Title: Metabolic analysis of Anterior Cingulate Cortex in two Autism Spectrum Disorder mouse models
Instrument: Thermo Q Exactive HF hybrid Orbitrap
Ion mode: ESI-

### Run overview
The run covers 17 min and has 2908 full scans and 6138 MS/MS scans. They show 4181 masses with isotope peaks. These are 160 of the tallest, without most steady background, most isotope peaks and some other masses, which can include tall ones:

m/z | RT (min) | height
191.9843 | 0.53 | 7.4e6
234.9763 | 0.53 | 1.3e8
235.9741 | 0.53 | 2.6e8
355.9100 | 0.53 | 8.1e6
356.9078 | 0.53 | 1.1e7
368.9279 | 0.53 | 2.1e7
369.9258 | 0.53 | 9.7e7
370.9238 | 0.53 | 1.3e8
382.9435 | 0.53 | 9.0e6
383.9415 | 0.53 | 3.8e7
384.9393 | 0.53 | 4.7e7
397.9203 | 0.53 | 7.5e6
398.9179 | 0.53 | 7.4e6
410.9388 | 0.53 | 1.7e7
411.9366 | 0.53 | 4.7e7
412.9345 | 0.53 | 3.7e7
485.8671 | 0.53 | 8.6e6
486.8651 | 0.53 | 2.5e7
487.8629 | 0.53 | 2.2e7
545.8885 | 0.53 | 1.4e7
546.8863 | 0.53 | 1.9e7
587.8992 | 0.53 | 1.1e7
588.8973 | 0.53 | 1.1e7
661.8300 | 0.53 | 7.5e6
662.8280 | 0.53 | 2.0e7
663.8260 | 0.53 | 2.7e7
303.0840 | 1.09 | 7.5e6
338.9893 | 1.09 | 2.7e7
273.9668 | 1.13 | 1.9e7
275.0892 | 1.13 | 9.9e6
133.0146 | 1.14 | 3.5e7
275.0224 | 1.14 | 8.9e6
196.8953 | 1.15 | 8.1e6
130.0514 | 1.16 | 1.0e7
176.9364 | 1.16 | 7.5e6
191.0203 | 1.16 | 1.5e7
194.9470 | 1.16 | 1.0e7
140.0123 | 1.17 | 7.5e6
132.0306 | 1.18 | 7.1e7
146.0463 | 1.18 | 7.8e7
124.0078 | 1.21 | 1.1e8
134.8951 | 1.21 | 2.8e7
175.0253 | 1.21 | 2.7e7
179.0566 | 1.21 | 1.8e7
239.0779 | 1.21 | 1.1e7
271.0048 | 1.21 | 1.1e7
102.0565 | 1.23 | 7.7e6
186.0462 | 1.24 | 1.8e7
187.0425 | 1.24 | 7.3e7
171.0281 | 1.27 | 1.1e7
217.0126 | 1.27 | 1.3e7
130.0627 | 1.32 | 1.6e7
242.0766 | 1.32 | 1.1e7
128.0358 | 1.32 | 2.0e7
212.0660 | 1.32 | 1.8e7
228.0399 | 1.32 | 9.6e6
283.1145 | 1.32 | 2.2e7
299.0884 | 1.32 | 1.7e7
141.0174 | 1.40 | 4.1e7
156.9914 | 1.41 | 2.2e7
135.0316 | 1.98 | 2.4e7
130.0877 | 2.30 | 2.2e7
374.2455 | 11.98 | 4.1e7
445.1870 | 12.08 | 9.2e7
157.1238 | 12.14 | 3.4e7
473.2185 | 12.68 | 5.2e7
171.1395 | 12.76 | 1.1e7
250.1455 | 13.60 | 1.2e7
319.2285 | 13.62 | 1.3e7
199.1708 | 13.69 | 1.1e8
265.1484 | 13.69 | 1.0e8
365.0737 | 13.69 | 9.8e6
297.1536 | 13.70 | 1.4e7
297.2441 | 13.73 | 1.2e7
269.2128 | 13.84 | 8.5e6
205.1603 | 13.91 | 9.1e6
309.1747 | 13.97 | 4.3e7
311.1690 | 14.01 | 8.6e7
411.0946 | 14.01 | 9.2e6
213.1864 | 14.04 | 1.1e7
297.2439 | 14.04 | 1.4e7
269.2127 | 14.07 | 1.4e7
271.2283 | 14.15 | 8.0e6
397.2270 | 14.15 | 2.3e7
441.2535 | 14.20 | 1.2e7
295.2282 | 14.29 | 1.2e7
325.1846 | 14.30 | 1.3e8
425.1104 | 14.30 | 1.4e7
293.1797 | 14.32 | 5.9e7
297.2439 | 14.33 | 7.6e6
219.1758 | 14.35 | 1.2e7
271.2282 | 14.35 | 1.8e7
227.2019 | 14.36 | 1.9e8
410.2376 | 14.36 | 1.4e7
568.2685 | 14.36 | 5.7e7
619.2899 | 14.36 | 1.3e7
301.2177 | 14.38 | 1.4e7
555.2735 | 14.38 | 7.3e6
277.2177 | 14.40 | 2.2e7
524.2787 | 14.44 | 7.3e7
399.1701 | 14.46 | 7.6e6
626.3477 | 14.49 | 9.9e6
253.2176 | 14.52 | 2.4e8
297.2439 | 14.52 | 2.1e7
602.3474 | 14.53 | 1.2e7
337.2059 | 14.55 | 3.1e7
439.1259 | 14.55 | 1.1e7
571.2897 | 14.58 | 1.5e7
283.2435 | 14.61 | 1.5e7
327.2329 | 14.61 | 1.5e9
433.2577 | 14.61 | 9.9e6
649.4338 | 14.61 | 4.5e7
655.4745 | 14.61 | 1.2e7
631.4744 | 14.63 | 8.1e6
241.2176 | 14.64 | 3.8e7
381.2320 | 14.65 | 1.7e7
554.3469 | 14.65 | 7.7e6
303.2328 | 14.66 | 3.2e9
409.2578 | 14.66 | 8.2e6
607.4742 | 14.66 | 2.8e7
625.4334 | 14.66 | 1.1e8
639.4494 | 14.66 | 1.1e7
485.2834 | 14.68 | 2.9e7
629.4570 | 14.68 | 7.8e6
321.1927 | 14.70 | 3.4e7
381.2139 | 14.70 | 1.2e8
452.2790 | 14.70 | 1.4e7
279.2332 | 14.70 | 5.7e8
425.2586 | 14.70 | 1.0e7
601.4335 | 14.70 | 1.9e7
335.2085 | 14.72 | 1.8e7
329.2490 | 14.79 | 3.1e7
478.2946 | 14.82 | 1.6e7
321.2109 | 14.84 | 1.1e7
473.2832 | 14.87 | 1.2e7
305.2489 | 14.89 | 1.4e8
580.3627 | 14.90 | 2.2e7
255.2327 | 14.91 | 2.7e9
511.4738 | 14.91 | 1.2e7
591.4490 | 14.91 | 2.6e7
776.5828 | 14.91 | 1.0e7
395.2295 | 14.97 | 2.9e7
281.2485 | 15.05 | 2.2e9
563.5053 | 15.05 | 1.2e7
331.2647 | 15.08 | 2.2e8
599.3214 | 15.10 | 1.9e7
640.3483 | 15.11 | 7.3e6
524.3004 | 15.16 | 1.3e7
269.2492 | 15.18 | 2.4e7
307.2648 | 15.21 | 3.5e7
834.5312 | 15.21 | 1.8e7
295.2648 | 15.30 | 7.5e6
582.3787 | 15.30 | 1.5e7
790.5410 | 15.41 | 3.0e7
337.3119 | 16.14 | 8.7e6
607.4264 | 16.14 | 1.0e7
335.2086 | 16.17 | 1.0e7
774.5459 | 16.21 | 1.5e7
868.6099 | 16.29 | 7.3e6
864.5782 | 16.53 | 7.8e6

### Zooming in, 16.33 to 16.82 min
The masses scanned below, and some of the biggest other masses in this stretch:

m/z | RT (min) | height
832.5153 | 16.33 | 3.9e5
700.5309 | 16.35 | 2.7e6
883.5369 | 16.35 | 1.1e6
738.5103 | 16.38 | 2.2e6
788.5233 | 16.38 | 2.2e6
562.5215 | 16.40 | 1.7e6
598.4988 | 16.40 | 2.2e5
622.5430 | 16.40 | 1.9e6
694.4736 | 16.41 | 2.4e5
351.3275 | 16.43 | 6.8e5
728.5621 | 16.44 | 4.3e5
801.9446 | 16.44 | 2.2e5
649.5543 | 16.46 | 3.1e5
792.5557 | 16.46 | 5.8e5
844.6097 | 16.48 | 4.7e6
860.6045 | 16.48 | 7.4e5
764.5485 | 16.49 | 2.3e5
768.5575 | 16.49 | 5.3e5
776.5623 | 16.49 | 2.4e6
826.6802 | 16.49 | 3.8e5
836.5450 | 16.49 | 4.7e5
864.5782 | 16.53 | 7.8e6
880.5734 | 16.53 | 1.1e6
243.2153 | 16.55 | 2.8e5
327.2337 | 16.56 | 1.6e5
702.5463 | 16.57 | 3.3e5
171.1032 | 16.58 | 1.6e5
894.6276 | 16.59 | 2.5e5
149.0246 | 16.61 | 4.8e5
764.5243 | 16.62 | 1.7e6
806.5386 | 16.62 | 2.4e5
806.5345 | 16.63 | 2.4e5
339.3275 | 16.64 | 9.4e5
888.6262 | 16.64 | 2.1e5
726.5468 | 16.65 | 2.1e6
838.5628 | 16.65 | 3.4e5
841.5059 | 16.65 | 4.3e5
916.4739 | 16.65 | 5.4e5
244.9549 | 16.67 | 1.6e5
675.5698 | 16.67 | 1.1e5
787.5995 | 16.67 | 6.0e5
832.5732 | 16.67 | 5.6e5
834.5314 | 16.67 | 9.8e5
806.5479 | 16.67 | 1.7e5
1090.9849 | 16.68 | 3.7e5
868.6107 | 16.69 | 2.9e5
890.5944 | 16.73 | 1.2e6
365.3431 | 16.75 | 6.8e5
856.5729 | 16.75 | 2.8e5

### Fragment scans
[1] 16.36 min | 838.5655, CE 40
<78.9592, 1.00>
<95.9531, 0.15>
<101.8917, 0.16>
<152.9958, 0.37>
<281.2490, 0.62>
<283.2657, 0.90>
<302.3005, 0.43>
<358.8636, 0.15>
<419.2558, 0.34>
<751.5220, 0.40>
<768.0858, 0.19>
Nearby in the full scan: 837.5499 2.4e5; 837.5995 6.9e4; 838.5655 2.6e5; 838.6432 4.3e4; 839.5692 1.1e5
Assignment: C46H81NO10P-; most likely C46H82NO10P as [M-H]-. No structure assigned. Likely class: Glycerophospholipids.
Fragment ions:
  283.2657 C18H35O2-
  281.2490 C18H33O2-
  152.9958 C3H6O5P-
  78.9592 O3P-

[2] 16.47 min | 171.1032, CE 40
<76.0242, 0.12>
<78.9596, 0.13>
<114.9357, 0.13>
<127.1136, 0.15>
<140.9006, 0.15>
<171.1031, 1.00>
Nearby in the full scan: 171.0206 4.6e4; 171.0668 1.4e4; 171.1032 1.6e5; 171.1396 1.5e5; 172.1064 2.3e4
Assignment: Best ion formula, uncertain: C9H15O3-. The spectrum may be mixed.

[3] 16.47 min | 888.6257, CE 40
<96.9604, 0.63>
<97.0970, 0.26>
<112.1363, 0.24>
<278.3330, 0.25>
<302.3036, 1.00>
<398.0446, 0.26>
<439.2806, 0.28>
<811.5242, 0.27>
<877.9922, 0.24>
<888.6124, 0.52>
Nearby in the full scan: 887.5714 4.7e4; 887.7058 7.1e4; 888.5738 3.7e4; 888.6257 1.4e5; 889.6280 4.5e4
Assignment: Best ion formula, uncertain: C48H90NO11S-.

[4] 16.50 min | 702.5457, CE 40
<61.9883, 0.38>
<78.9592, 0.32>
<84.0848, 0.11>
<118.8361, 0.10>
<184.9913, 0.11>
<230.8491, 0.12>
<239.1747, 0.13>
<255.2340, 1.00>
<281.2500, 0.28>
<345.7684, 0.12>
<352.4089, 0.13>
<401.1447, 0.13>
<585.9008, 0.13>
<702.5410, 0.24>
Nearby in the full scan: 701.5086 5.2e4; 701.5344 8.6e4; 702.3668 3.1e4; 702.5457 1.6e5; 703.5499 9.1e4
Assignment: Composition C39H77NO7P-; not identified further. Likely class: Glycerophospholipids.
Fragment ions:
  702.5410 C39H77NO7P- (precursor)
  281.2500 C18H33O2-
  255.2340 C16H31O2-
  78.9592 O3P-

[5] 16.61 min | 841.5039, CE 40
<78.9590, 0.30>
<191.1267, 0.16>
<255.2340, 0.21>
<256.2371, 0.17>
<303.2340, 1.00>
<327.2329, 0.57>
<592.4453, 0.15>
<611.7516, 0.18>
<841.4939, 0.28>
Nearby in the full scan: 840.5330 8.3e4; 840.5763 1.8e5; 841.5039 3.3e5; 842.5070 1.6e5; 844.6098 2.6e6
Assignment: C48H74O10P-; most likely C48H75O10P as [M-H]-. No structure assigned. Likely class: Glycerophospholipids.
Fragment ions:
  327.2329 C22H31O2-
  303.2340 C20H31O2-
  255.2340 C16H31O2-
  78.9590 O3P-

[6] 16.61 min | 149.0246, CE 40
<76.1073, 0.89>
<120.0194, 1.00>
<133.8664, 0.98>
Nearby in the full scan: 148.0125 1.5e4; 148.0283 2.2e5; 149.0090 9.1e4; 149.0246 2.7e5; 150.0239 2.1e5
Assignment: Best ion formula, uncertain: C8H5O3-.

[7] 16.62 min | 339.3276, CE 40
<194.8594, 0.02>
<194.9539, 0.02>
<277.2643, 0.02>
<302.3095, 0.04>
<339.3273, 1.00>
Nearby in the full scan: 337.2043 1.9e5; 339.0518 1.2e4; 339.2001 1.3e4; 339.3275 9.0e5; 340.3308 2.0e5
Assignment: Best ion formula, uncertain: C22H43O2-.

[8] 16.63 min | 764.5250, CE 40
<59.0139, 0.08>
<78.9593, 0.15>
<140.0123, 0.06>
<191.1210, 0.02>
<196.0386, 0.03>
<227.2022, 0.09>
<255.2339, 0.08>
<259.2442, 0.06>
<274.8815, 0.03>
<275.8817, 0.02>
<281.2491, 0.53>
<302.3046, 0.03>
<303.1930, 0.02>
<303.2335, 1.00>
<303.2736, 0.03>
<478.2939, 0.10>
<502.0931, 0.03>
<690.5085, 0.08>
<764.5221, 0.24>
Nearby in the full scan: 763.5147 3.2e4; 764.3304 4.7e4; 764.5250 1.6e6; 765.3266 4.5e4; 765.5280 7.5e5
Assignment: Lipid: PE 18:1_20:4 (C43H76NO8P, [M-H]-).
Fragment ions:
  764.5221 C43H75NO8P- (precursor)
  478.2939 C23H45NO7P-
  303.2335 C20H31O2-
  281.2491 C18H33O2-
  259.2442 C19H31-
  255.2339 C16H31O2-
  227.2022 C14H27O2-
  140.0123 C2H7NO4P-
  78.9593 O3P-
  59.0139 C2H3O2-

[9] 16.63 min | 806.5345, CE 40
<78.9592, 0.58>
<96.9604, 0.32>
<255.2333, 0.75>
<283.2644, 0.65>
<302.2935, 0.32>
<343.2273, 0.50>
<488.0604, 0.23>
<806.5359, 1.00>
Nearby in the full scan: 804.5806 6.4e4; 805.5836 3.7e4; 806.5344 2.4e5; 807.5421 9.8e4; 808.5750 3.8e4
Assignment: Probably PE 40:6;O, C45H78NO9P, as [M-H]-.
Fragment ions:
  806.5359 C45H77NO9P- (precursor)
  343.2273 C15H36O6P-
  283.2644 C18H35O2-
  255.2333 C16H31O2-
  78.9592 O3P-

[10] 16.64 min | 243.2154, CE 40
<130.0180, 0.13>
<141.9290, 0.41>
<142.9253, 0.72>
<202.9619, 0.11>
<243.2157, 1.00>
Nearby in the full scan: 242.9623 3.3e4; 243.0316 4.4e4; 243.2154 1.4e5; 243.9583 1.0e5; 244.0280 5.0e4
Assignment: Best ion formula, uncertain: C15H29O2-. The selected precursor is its M+2 isotope peak. The spectrum may be mixed.

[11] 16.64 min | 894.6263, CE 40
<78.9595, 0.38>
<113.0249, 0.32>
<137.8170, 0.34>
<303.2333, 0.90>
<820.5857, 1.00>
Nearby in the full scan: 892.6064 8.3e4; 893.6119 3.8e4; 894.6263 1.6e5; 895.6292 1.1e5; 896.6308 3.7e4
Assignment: Best ion formula, uncertain: C50H89NO10P-. Likely class: Glycerophospholipids.
Fragment ions:
  303.2333 C20H31O2-
  113.0249 C5H5O3-
  78.9595 O3P-

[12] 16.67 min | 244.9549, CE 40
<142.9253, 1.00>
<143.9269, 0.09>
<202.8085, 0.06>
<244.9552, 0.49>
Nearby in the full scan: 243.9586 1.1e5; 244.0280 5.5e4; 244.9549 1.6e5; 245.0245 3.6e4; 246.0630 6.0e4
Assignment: Reads as inorganic or metal-containing ion. This scan alone may not settle the call.

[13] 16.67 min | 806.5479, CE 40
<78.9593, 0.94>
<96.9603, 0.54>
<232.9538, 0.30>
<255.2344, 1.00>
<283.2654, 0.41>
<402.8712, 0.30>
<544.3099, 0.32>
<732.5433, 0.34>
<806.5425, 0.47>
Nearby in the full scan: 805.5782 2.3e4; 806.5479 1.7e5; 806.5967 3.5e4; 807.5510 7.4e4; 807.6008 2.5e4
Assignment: Probably SHexCer 36:1;O2, C42H81NO11S, as [M-H]-.
Fragment ions:
  806.5425 C42H80NO11S- (precursor)
  544.3099 C28H48O8S-•
  283.2654 C18H35O2-
  255.2344 C16H31O2-
  96.9603 HO4S-

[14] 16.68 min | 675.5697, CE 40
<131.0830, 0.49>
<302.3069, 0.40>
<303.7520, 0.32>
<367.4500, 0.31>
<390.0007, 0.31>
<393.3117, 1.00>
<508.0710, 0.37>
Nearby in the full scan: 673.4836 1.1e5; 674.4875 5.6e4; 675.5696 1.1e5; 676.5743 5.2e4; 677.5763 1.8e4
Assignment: Best ion formula, uncertain: C41H75N2O5-. This scan alone may not settle the call.

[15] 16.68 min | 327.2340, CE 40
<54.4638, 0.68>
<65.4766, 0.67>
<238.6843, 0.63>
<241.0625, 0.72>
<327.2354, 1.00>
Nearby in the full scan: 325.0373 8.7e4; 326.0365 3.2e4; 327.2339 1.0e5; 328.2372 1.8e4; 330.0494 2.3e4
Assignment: Best ion formula, uncertain: C22H31O2-. This scan alone may not settle the call. Much of the strong signal is not assigned to this ion.

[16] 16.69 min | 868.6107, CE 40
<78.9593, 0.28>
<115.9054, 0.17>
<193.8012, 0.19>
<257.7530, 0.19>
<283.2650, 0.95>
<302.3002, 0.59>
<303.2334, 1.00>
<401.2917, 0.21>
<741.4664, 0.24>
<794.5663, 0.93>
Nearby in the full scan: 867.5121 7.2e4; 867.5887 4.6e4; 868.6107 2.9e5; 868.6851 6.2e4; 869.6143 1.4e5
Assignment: Tentatively the lipid PC 38:4 (C46H84NO8P, [M+CH3COO]-).
Fragment ions:
  401.2917 C22H41O6-
  303.2334 C20H31O2-
  283.2650 C18H35O2-
  78.9593 O3P-

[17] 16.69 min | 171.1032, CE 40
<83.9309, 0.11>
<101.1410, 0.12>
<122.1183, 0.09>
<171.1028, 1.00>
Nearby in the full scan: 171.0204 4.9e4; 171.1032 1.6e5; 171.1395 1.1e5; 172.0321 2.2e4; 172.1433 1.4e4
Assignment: Best ion formula, uncertain: C9H15O3-. The spectrum may be mixed.

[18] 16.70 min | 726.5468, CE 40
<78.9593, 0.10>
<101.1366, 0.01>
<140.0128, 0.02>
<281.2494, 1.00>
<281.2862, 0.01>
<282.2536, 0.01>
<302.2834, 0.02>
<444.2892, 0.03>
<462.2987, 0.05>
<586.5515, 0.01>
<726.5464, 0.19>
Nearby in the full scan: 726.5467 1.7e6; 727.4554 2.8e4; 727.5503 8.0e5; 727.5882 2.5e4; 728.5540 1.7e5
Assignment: [M-H]- of PE O-36:3, C41H78NO7P.
Fragment ions:
  726.5464 C41H77NO7P- (precursor)
  281.2494 C18H33O2-
  78.9593 O3P-

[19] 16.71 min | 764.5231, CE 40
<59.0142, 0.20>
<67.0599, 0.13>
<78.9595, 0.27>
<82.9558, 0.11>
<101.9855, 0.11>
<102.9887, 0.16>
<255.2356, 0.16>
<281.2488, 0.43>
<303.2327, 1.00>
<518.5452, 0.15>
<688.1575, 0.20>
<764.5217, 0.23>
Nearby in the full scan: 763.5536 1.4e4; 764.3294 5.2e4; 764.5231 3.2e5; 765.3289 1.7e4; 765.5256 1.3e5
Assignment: Composition C43H75NO8P-; not identified further.

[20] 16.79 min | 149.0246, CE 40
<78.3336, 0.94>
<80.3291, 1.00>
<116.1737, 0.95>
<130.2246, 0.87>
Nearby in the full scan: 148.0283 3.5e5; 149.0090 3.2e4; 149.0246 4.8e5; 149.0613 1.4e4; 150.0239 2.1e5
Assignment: Best ion formula, uncertain: C8H5O3-. This scan alone may not settle the call. Much of the strong signal is not assigned to this ion.

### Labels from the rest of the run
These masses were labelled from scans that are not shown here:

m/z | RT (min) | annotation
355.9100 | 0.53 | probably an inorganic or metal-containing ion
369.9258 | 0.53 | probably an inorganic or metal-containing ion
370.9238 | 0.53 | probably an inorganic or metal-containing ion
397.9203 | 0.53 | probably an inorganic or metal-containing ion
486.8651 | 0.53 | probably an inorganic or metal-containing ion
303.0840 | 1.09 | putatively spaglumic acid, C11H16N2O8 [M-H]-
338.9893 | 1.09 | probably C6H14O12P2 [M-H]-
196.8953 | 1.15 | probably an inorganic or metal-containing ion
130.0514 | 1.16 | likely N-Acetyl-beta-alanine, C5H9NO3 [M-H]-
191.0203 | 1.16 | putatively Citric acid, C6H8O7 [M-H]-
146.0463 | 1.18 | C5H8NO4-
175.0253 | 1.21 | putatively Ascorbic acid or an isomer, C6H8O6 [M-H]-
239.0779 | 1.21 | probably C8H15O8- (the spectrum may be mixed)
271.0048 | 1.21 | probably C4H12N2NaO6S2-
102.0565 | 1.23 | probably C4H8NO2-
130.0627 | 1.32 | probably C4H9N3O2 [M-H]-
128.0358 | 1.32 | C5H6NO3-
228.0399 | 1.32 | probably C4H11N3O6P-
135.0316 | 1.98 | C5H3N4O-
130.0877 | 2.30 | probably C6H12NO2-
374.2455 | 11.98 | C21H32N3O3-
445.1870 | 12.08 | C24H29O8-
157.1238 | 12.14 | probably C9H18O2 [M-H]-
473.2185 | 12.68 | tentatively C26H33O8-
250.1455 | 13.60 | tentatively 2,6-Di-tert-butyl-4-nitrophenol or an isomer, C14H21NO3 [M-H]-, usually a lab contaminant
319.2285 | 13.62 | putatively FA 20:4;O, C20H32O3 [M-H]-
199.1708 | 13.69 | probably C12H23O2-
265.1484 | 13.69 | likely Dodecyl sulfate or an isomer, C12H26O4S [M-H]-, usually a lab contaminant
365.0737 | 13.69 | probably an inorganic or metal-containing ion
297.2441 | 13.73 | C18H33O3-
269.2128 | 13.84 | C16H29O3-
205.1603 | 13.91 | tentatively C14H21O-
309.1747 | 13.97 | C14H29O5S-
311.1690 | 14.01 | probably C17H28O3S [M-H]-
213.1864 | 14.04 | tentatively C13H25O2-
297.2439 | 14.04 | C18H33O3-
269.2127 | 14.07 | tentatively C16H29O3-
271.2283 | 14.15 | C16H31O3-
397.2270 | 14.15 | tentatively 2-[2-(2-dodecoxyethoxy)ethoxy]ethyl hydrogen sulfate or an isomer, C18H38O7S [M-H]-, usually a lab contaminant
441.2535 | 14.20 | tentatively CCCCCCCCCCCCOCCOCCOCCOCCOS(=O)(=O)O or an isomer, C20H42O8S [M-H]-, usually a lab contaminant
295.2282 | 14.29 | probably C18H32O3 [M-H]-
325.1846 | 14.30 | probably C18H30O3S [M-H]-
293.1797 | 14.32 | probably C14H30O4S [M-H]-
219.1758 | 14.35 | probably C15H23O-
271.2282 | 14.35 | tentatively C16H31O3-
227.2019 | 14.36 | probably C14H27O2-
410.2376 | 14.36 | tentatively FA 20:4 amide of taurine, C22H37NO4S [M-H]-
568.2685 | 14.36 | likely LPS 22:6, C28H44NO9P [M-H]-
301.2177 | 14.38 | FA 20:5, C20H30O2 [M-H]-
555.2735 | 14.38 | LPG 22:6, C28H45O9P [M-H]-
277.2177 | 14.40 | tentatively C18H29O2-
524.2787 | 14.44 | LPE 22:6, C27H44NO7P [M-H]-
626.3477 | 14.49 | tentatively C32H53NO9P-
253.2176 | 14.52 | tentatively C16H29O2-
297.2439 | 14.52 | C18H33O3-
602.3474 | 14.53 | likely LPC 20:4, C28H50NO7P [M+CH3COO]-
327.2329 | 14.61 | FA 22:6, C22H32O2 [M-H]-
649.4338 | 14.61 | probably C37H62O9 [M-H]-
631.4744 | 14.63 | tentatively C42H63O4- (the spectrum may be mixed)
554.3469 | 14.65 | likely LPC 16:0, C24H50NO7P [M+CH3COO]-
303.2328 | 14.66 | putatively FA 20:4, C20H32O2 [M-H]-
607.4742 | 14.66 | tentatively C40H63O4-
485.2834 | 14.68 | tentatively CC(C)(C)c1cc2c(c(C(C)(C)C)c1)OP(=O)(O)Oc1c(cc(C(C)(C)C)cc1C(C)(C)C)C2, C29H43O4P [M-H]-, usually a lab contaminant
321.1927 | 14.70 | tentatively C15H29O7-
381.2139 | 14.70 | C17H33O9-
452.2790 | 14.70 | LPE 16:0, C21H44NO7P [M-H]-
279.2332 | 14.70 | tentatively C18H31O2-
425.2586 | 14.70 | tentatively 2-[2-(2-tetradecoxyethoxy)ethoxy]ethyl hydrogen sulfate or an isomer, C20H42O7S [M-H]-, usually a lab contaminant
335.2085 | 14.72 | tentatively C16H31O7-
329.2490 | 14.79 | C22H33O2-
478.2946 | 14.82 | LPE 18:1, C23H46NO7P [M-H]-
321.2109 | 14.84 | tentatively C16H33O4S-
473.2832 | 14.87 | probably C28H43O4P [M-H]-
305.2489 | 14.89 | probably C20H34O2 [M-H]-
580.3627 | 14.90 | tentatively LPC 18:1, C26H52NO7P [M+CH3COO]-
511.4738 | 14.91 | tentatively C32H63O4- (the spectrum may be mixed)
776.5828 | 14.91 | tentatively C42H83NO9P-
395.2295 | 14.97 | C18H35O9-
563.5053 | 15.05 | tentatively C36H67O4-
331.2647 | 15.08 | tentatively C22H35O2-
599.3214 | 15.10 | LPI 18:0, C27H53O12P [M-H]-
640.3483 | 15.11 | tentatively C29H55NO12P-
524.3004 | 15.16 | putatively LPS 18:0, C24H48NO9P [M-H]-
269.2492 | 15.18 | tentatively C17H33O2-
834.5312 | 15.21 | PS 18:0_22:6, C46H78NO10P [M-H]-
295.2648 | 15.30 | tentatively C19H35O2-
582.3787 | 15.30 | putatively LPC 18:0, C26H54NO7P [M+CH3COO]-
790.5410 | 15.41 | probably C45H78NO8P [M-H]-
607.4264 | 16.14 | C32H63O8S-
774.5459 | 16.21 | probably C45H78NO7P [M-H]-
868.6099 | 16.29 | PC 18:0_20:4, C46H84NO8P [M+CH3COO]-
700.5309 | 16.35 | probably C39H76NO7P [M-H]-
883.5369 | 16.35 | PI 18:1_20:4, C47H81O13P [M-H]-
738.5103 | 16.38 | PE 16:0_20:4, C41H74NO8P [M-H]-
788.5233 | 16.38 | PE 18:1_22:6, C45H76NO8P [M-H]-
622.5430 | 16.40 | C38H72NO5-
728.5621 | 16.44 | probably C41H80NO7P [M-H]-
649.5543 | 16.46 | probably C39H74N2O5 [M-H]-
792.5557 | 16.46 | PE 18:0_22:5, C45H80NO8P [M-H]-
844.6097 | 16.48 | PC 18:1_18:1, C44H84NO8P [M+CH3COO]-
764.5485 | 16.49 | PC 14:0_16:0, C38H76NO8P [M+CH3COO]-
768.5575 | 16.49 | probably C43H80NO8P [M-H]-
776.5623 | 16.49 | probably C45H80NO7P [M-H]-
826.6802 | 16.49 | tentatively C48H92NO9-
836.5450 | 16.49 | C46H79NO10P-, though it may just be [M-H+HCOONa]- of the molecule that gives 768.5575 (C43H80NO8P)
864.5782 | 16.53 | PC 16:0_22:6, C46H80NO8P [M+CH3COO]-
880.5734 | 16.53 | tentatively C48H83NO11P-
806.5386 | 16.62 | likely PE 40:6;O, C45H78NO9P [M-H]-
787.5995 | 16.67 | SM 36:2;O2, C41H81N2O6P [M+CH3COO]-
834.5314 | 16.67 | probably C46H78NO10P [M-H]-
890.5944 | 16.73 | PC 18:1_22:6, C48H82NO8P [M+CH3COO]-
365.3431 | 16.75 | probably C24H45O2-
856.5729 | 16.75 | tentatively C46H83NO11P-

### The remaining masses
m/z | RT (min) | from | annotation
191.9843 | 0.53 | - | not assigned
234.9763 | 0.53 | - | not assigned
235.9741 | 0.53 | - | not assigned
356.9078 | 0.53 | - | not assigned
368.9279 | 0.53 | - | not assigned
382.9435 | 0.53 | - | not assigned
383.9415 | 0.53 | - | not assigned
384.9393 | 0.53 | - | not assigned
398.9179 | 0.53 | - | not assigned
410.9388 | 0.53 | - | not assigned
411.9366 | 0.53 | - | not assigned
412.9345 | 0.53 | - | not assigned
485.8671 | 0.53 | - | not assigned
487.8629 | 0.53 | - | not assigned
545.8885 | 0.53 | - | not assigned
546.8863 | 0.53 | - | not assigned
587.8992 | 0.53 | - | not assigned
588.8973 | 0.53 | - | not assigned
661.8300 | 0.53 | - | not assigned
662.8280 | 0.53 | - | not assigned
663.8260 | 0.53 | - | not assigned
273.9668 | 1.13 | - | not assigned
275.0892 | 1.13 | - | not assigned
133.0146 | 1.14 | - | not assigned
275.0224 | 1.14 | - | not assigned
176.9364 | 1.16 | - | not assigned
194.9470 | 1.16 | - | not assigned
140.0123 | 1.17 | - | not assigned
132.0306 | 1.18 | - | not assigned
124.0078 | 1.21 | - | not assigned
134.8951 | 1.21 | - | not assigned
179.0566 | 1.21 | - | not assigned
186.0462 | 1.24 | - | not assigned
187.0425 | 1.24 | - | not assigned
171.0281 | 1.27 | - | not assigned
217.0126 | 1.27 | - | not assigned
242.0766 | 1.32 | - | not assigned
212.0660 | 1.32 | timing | probably [M-H+CH3COONa]- of the molecule that gives 130.0627 (C4H9N3O2)
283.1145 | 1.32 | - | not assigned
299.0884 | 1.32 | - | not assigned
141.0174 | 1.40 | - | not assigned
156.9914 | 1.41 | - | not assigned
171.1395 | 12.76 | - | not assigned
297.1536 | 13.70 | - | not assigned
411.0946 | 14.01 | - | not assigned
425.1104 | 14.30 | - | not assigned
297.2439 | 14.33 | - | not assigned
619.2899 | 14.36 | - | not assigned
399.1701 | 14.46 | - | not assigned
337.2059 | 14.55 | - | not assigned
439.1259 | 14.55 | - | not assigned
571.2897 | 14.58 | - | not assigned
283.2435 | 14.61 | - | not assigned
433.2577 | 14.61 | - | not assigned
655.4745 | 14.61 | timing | probably [2M-H]- of the molecule that gives 327.2329 (FA 22:6)
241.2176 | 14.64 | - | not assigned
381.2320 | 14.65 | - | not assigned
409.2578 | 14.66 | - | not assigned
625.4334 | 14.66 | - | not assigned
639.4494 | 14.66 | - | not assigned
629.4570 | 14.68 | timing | probably [2M+Na-2H]- of the molecule that gives 303.2328 (putatively FA 20:4)
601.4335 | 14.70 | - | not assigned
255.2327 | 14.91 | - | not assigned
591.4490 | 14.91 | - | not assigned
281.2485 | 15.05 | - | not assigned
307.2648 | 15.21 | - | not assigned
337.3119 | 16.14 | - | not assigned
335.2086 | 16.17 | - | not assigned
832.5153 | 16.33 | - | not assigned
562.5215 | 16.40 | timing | probably [M-H]- of the molecule that gives 622.5430 (C36H69NO3)
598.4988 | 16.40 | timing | probably [M+Cl]- of the molecule that gives 622.5430 (C36H69NO3)
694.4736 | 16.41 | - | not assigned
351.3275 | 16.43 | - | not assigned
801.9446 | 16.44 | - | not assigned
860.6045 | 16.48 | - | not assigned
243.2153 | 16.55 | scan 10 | perhaps an isotope peak of C15H29O2-
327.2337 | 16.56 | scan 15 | tentatively C22H31O2- (the spectrum may be mixed)
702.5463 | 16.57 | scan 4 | C39H77NO7P-
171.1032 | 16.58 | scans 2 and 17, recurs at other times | tentatively C9H15O3- (the spectrum may be mixed) (perhaps background, or a peak's tail)
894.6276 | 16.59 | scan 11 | tentatively C50H89NO10P-
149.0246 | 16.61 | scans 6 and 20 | tentatively C8H5O3-
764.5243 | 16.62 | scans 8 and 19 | PE 18:1_20:4, C43H76NO8P [M-H]-
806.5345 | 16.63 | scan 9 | likely PE 40:6;O, C45H78NO9P [M-H]-
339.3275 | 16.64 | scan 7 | tentatively C22H43O2-
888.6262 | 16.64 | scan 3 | tentatively C48H90NO11S-
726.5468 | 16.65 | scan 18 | PE O-36:3, C41H78NO7P [M-H]-
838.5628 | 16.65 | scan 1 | probably C46H82NO10P [M-H]-
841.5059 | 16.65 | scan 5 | probably C48H75O10P [M-H]-
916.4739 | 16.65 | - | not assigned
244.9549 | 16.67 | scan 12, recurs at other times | probably an inorganic or metal-containing ion (perhaps background, or a peak's tail)
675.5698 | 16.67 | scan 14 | tentatively C41H75N2O5-
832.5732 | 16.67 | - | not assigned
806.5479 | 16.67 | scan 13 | likely SHexCer 36:1;O2, C42H81NO11S [M-H]-
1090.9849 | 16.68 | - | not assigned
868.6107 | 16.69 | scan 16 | tentatively PC 38:4, C46H84NO8P [M+CH3COO]-

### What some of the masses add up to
- At 1.32 min, 2 masses probably come from one molecule, C4H9N3O2: 130.0627 [M-H]- and 212.0660 [M-H+CH3COONa]-.
- At 14.61 min, 2 masses probably come from one molecule, FA 22:6 (C22H32O2): 327.2329 [M-H]- and 655.4745 [2M-H]-.
- At 14.66 min, 2 masses probably come from one molecule, putatively FA 20:4 (C20H32O2): 303.2328 [M-H]- and 629.4570 [2M+Na-2H]-.
- At 16.40 min, 3 masses probably come from one molecule, C36H69NO3: 622.5430 [M+CH3COO]-, 562.5215 [M-H]- and 598.4988 [M+Cl]-.